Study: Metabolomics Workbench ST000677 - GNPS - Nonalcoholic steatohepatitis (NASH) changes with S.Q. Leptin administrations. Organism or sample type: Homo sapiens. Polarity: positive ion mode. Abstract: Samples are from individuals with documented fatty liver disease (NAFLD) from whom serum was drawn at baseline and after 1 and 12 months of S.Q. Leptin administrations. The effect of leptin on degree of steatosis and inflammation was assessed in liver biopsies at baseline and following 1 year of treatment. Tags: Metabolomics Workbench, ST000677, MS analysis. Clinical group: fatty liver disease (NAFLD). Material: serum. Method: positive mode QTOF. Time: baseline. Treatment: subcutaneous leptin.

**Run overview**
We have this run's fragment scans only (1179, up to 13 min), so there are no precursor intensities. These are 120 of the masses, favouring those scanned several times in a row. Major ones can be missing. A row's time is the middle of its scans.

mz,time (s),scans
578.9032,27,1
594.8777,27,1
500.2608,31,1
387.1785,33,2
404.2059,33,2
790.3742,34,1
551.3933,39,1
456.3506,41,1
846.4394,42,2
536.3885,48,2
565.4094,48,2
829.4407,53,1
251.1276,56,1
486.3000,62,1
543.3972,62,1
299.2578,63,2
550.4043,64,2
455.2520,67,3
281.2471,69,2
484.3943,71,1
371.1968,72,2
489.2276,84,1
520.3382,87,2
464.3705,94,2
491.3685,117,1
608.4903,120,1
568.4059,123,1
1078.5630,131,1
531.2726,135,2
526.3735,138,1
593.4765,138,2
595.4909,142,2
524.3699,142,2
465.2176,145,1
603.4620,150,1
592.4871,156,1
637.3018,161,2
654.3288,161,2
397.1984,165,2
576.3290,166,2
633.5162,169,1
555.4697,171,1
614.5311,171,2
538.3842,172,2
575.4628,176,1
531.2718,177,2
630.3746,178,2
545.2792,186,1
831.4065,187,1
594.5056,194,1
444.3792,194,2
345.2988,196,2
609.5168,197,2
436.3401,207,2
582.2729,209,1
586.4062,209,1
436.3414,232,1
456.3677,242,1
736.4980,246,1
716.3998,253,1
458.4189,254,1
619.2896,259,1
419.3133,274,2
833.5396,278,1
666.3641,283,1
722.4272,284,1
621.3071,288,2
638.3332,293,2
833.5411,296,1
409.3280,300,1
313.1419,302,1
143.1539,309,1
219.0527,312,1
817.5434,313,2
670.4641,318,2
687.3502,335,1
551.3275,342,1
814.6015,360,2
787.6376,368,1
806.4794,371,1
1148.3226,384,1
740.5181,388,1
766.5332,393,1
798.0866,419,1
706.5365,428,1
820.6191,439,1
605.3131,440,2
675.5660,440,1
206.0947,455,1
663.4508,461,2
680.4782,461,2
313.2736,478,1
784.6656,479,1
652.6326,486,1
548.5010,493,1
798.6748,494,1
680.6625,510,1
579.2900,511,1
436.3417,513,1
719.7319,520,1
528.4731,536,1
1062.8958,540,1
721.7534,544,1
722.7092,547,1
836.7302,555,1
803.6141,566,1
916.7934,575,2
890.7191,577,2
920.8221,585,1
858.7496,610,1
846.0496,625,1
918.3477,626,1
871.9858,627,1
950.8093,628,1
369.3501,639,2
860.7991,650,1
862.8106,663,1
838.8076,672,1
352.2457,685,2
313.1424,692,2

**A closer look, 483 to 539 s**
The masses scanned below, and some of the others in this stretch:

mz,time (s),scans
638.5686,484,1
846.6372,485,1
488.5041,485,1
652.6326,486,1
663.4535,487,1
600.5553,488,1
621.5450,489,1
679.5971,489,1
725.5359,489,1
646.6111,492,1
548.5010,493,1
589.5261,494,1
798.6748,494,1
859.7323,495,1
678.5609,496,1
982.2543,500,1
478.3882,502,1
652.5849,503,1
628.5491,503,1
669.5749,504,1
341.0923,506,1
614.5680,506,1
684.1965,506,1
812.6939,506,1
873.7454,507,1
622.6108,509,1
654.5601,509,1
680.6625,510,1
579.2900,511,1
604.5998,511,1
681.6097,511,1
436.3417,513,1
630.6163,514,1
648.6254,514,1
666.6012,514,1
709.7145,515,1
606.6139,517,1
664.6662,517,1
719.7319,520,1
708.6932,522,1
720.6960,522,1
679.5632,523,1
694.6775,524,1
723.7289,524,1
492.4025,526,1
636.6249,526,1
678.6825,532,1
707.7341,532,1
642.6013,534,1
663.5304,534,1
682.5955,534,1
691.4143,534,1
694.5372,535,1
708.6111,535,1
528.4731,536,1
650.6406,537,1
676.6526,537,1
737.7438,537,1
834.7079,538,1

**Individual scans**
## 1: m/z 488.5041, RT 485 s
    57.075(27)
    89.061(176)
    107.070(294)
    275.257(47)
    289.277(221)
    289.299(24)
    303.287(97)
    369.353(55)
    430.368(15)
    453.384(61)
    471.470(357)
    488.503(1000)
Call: Fragments with one fitting formula: 107.070 C4H11O3+, 89.061 C4H9O2+.

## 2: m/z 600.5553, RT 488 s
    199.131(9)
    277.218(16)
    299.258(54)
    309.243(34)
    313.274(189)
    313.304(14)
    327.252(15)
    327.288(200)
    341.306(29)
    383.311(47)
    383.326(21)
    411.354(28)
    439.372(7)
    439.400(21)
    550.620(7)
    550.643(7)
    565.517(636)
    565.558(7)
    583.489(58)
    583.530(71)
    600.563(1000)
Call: Fragments are those of a diacylglycerol. Mass fits DG 16:0_17:0, C36H70O5, as [M+NH4]+.
Peaks:
- 600.563: C36H74NO5+ precursor
- 583.530: C36H71O5+ loss of NH3
- 565.517: C36H69O4+ loss of H2O + NH3
- 341.306: C21H41O3+
- 327.288: C20H39O3+
- 313.274: C19H37O3+
- 309.243: C19H33O3+
- 299.258: C18H35O3+

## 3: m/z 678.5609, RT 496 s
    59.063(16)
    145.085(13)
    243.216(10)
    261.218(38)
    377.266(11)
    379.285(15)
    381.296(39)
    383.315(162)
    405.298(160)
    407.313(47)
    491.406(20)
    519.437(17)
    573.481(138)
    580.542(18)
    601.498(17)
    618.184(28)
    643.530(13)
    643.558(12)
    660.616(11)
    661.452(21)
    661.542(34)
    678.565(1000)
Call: Ion C41H76NO6+, likely [M+NH4]+ of C41H72O6; structure open. Likely class: Glycerolipids.
Peaks:
- 678.565: C41H76NO6+ precursor
- 661.542: C41H73O6+ loss of NH3
- 643.530: C41H71O5+ loss of H2O + NH3
- 519.437: C33H59O4+
- 491.406: C31H55O4+
- 407.313: C25H43O4+
- 405.298: C25H41O4+
- 383.315: C23H43O4+
- 379.285: C23H39O4+
- 377.266: C23H37O4+
- 145.085: C7H13O3+

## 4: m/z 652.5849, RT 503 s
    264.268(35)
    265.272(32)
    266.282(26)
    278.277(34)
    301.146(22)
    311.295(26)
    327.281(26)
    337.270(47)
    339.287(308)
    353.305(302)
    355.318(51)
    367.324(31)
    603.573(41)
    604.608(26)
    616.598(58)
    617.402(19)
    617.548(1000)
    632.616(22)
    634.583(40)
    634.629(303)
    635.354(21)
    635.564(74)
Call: Lipid: DG 18:1_19:1 (C40H74O5, [M+NH4]+).
Peaks:
- 635.564: C40H75O5+ loss of NH3
- 617.548: C40H73O4+ loss of H2O + NH3
- 355.318: C22H43O3+
- 353.305: C22H41O3+
- 339.287: C21H39O3+

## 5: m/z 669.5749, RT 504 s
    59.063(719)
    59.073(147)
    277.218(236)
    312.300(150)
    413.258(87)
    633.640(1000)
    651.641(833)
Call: Ion formula C39H77N2O6+; adduct and structure open. This ion alone may not settle the call.

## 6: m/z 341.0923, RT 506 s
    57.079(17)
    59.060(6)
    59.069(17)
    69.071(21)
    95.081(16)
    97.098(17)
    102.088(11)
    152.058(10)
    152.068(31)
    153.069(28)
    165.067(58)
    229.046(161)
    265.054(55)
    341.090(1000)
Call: Ion formula probably C19H18O4P+.

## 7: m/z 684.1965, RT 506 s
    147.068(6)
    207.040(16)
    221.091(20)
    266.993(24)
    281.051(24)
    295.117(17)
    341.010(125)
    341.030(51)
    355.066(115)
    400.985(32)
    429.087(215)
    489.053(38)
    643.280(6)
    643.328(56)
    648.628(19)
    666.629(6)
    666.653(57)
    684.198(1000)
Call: Reads as siloxane background ion. A better scan would help confirm this.

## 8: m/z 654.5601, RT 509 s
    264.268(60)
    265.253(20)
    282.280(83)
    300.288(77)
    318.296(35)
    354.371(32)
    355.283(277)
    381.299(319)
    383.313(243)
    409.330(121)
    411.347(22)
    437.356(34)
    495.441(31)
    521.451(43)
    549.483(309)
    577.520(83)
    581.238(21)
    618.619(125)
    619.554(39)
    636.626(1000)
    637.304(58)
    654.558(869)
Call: Lipid: TG 36:1 (C39H72O6, [M+NH4]+). Only the total of carbons and double bonds is known.
Peaks:
- 577.520: C37H69O4+ loss of C2H7NO2
- 549.483: C35H65O4+
- 409.330: C25H45O4+
- 383.313: C23H43O4+
- 381.299: C23H41O4+
- 355.283: C21H39O4+
- 300.288: C18H38NO2+
- 282.280: C18H36NO+
- 264.268: C18H34N+

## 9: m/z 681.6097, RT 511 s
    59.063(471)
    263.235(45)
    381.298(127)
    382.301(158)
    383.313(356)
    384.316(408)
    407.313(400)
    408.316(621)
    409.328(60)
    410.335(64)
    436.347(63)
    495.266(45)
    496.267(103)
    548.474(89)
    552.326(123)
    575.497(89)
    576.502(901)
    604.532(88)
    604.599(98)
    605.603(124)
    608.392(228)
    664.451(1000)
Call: Ion formula C41H81N2O5+; adduct and structure open. This ion alone may not settle the call. Some main peaks are unassigned, so the spectrum may be mixed.

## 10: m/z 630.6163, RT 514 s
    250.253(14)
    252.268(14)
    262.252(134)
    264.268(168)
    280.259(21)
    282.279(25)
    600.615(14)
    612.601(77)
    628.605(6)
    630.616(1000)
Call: Ion formula C42H80NO2+; adduct and structure open. Likely class: Sphingolipids.
Peaks:
- 630.616: C42H80NO2+ precursor
- 282.279: C18H36NO+
- 264.268: C18H34N+
- 262.252: C18H32N+
- 252.268: C17H34N+
- 250.253: C17H32N+

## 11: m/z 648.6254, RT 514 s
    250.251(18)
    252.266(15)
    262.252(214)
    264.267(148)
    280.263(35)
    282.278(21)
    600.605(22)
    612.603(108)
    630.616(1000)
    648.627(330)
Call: Ion C42H82NO3+, likely [M+H]+ of C42H81NO3; structure open. Likely class: Sphingolipids.
Peaks:
- 648.627: C42H82NO3+ precursor
- 630.616: C42H80NO2+ loss of H2O
- 612.603: C42H78NO+ loss of 2 H2O
- 264.267: C18H34N+
- 262.252: C18H32N+

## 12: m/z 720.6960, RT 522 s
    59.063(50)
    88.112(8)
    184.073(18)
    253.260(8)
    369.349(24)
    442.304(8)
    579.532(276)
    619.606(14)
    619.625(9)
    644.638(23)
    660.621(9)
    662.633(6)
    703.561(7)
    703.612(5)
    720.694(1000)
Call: Ion formula probably C48H91NNaO+. A better scan would help confirm this.

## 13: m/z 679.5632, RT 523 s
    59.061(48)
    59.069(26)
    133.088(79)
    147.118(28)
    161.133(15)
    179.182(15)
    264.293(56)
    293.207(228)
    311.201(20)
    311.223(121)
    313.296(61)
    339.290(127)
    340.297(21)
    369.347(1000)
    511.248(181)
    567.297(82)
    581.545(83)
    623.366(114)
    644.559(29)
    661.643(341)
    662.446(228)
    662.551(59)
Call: Ion formula probably C45H75O4+. A better scan would help confirm this.

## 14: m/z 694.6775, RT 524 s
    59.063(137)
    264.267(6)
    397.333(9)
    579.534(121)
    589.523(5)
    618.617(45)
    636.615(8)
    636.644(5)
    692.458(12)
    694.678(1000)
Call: Reads as inorganic or metal-containing ion.

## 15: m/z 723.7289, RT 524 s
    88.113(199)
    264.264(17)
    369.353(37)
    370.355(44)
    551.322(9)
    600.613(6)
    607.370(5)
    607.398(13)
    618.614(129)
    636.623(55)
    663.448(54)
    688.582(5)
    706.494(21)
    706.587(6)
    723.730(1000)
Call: Fragments with one fitting formula: 88.113 C5H14N+. Candidate ion formulas, none certain: C46H95N2O3+ 0.18.

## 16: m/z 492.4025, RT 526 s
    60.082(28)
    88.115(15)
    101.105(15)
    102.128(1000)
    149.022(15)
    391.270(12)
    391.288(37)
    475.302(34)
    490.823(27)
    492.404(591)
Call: Ion formula probably C30H54NO4+.

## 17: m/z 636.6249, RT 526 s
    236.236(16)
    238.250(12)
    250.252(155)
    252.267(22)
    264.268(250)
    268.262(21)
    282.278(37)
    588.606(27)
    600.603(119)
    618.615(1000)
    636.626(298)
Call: Ion formula C41H82NO3+; adduct and structure open. Likely class: Sphingolipids.
Peaks:
- 636.626: C41H82NO3+ precursor
- 618.615: C41H80NO2+ loss of H2O
- 600.603: C41H78NO+ loss of 2 H2O
- 264.268: C18H34N+
- 250.252: C17H32N+

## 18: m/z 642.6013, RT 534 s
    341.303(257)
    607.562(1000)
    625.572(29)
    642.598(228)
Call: Ion formula probably C39H80NO5+.
Peaks:
- 642.598: C39H80NO5+ precursor
- 607.562: C39H75O4+ loss of H2O + NH3
- 341.303: C21H41O3+

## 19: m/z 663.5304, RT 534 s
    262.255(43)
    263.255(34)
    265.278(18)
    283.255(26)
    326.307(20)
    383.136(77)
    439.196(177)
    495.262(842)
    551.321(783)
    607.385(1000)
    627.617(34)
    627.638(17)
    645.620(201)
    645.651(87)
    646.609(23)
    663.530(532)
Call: Ion formula C39H76KO5+; adduct and structure open. This ion alone may not settle the call.

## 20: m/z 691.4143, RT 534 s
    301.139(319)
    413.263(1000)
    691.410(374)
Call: Ion formula C40H60NaO8+; adduct and structure open. A better scan would help confirm this.
Peaks:
- 691.410: C40H60NaO8+ precursor
- 413.263: C24H38NaO4+
- 301.139: C16H22NaO4+

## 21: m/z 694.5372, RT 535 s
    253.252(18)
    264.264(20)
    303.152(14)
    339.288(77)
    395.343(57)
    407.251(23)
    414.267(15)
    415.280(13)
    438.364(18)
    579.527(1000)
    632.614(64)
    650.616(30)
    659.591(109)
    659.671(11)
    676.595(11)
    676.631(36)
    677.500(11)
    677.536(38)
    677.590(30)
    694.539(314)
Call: Ion formula C37H77NO8P+; adduct and structure open.

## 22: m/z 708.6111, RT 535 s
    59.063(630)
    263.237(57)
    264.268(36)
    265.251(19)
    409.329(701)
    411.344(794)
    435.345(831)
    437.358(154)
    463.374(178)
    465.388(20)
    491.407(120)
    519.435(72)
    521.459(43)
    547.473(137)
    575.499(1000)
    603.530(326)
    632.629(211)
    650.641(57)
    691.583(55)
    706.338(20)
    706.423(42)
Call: Ion formula C43H82NO6+; adduct and structure open. Likely class: Glycerolipids.
Peaks:
- 691.583: C43H79O6+ loss of NH3
- 603.530: C39H71O4+
- 575.499: C37H67O4+
- 547.473: C35H63O4+
- 521.459: C33H61O4+
- 491.407: C31H55O4+
- 435.345: C27H47O4+
- 411.344: C25H47O4+
- 409.329: C25H45O4+
- 263.237: C18H31O+

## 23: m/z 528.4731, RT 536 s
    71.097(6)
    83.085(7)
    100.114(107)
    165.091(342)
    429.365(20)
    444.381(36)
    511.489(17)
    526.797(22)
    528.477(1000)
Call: Ion formula probably C35H62NO2+.
Peaks:
- 528.477: C35H62NO2+ precursor
- 444.381: C29H50NO2+ loss of C6H12
- 165.091: C10H13O2+

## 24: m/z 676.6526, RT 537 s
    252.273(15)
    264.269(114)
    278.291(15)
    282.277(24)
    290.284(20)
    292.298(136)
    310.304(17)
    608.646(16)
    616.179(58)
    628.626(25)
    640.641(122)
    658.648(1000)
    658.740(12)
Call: Tentatively the lipid Cer 44:2;O2 (C44H85NO3, [M+H]+).
Peaks:
- 658.648: C44H84NO2+ loss of H2O
- 640.641: C44H82NO+ loss of 2 H2O
- 292.298: C20H38N+
- 264.269: C18H34N+

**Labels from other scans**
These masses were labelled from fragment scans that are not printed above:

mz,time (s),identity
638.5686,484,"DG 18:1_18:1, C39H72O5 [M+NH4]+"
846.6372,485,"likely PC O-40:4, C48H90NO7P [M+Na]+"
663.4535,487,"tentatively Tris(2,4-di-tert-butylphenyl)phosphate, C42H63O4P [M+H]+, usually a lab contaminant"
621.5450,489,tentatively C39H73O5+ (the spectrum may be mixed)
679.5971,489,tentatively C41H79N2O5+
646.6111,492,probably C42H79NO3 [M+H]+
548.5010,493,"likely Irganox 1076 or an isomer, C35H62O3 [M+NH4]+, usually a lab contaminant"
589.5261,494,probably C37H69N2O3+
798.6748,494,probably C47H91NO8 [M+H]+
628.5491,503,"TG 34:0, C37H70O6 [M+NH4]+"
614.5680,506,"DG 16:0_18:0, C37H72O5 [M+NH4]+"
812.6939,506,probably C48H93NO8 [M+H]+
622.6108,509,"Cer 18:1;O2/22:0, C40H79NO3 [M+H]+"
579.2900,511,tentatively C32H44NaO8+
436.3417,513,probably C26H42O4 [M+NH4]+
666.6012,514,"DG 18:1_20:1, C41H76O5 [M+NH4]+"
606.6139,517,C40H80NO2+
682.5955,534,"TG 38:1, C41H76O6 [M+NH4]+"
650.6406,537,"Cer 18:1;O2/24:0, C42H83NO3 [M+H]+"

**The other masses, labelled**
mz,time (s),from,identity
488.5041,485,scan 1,unassigned
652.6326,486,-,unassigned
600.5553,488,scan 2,"DG 16:0_17:0, C36H70O5 [M+NH4]+"
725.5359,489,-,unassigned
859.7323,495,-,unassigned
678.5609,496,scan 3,probably C41H72O6 [M+NH4]+
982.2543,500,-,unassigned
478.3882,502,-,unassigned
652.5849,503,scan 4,"DG 18:1_19:1, C40H74O5 [M+NH4]+"
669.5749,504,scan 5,probably C39H77N2O6+
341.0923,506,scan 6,tentatively C19H18O4P+
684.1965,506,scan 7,probably a siloxane background ion
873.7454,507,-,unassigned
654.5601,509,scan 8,"TG 36:1, C39H72O6 [M+NH4]+"
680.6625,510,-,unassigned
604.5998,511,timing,probably [M+H-H2O]+ of the molecule that gives 622.6108 (Cer 18:1;O2/22:0)
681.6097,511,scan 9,probably C41H81N2O5+ (the spectrum may be mixed)
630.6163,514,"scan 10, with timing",probably [M+H-H2O]+ of the molecule that gives 648.6254 (C42H81NO3)
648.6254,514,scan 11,probably C42H81NO3 [M+H]+
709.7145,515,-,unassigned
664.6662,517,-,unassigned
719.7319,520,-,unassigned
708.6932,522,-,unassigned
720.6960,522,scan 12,tentatively C48H91NNaO+
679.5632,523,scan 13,tentatively C45H75O4+
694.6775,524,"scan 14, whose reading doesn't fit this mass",unassigned
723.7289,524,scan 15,unassigned
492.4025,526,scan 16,tentatively C30H54NO4+
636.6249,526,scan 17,C41H82NO3+
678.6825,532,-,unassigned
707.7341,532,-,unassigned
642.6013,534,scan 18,tentatively C39H80NO5+
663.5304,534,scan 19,probably C39H76KO5+
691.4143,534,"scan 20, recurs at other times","probably C40H60NaO8+ (perhaps background, or a peak's tail)"
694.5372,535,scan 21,probably C37H77NO8P+
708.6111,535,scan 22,C43H82NO6+
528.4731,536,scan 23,tentatively C35H62NO2+
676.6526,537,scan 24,"tentatively Cer 44:2;O2, C44H85NO3 [M+H]+"
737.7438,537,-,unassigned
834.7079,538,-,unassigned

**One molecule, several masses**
- At 509 s, 2 masses probably come from one molecule, Cer 18:1;O2/22:0 (C40H79NO3): 622.6108 [M+H]+ and 604.5998 [M+H-H2O]+.
- At 514 s, 2 masses probably come from one molecule, C42H81NO3: 648.6254 [M+H]+ and 630.6163 [M+H-H2O]+.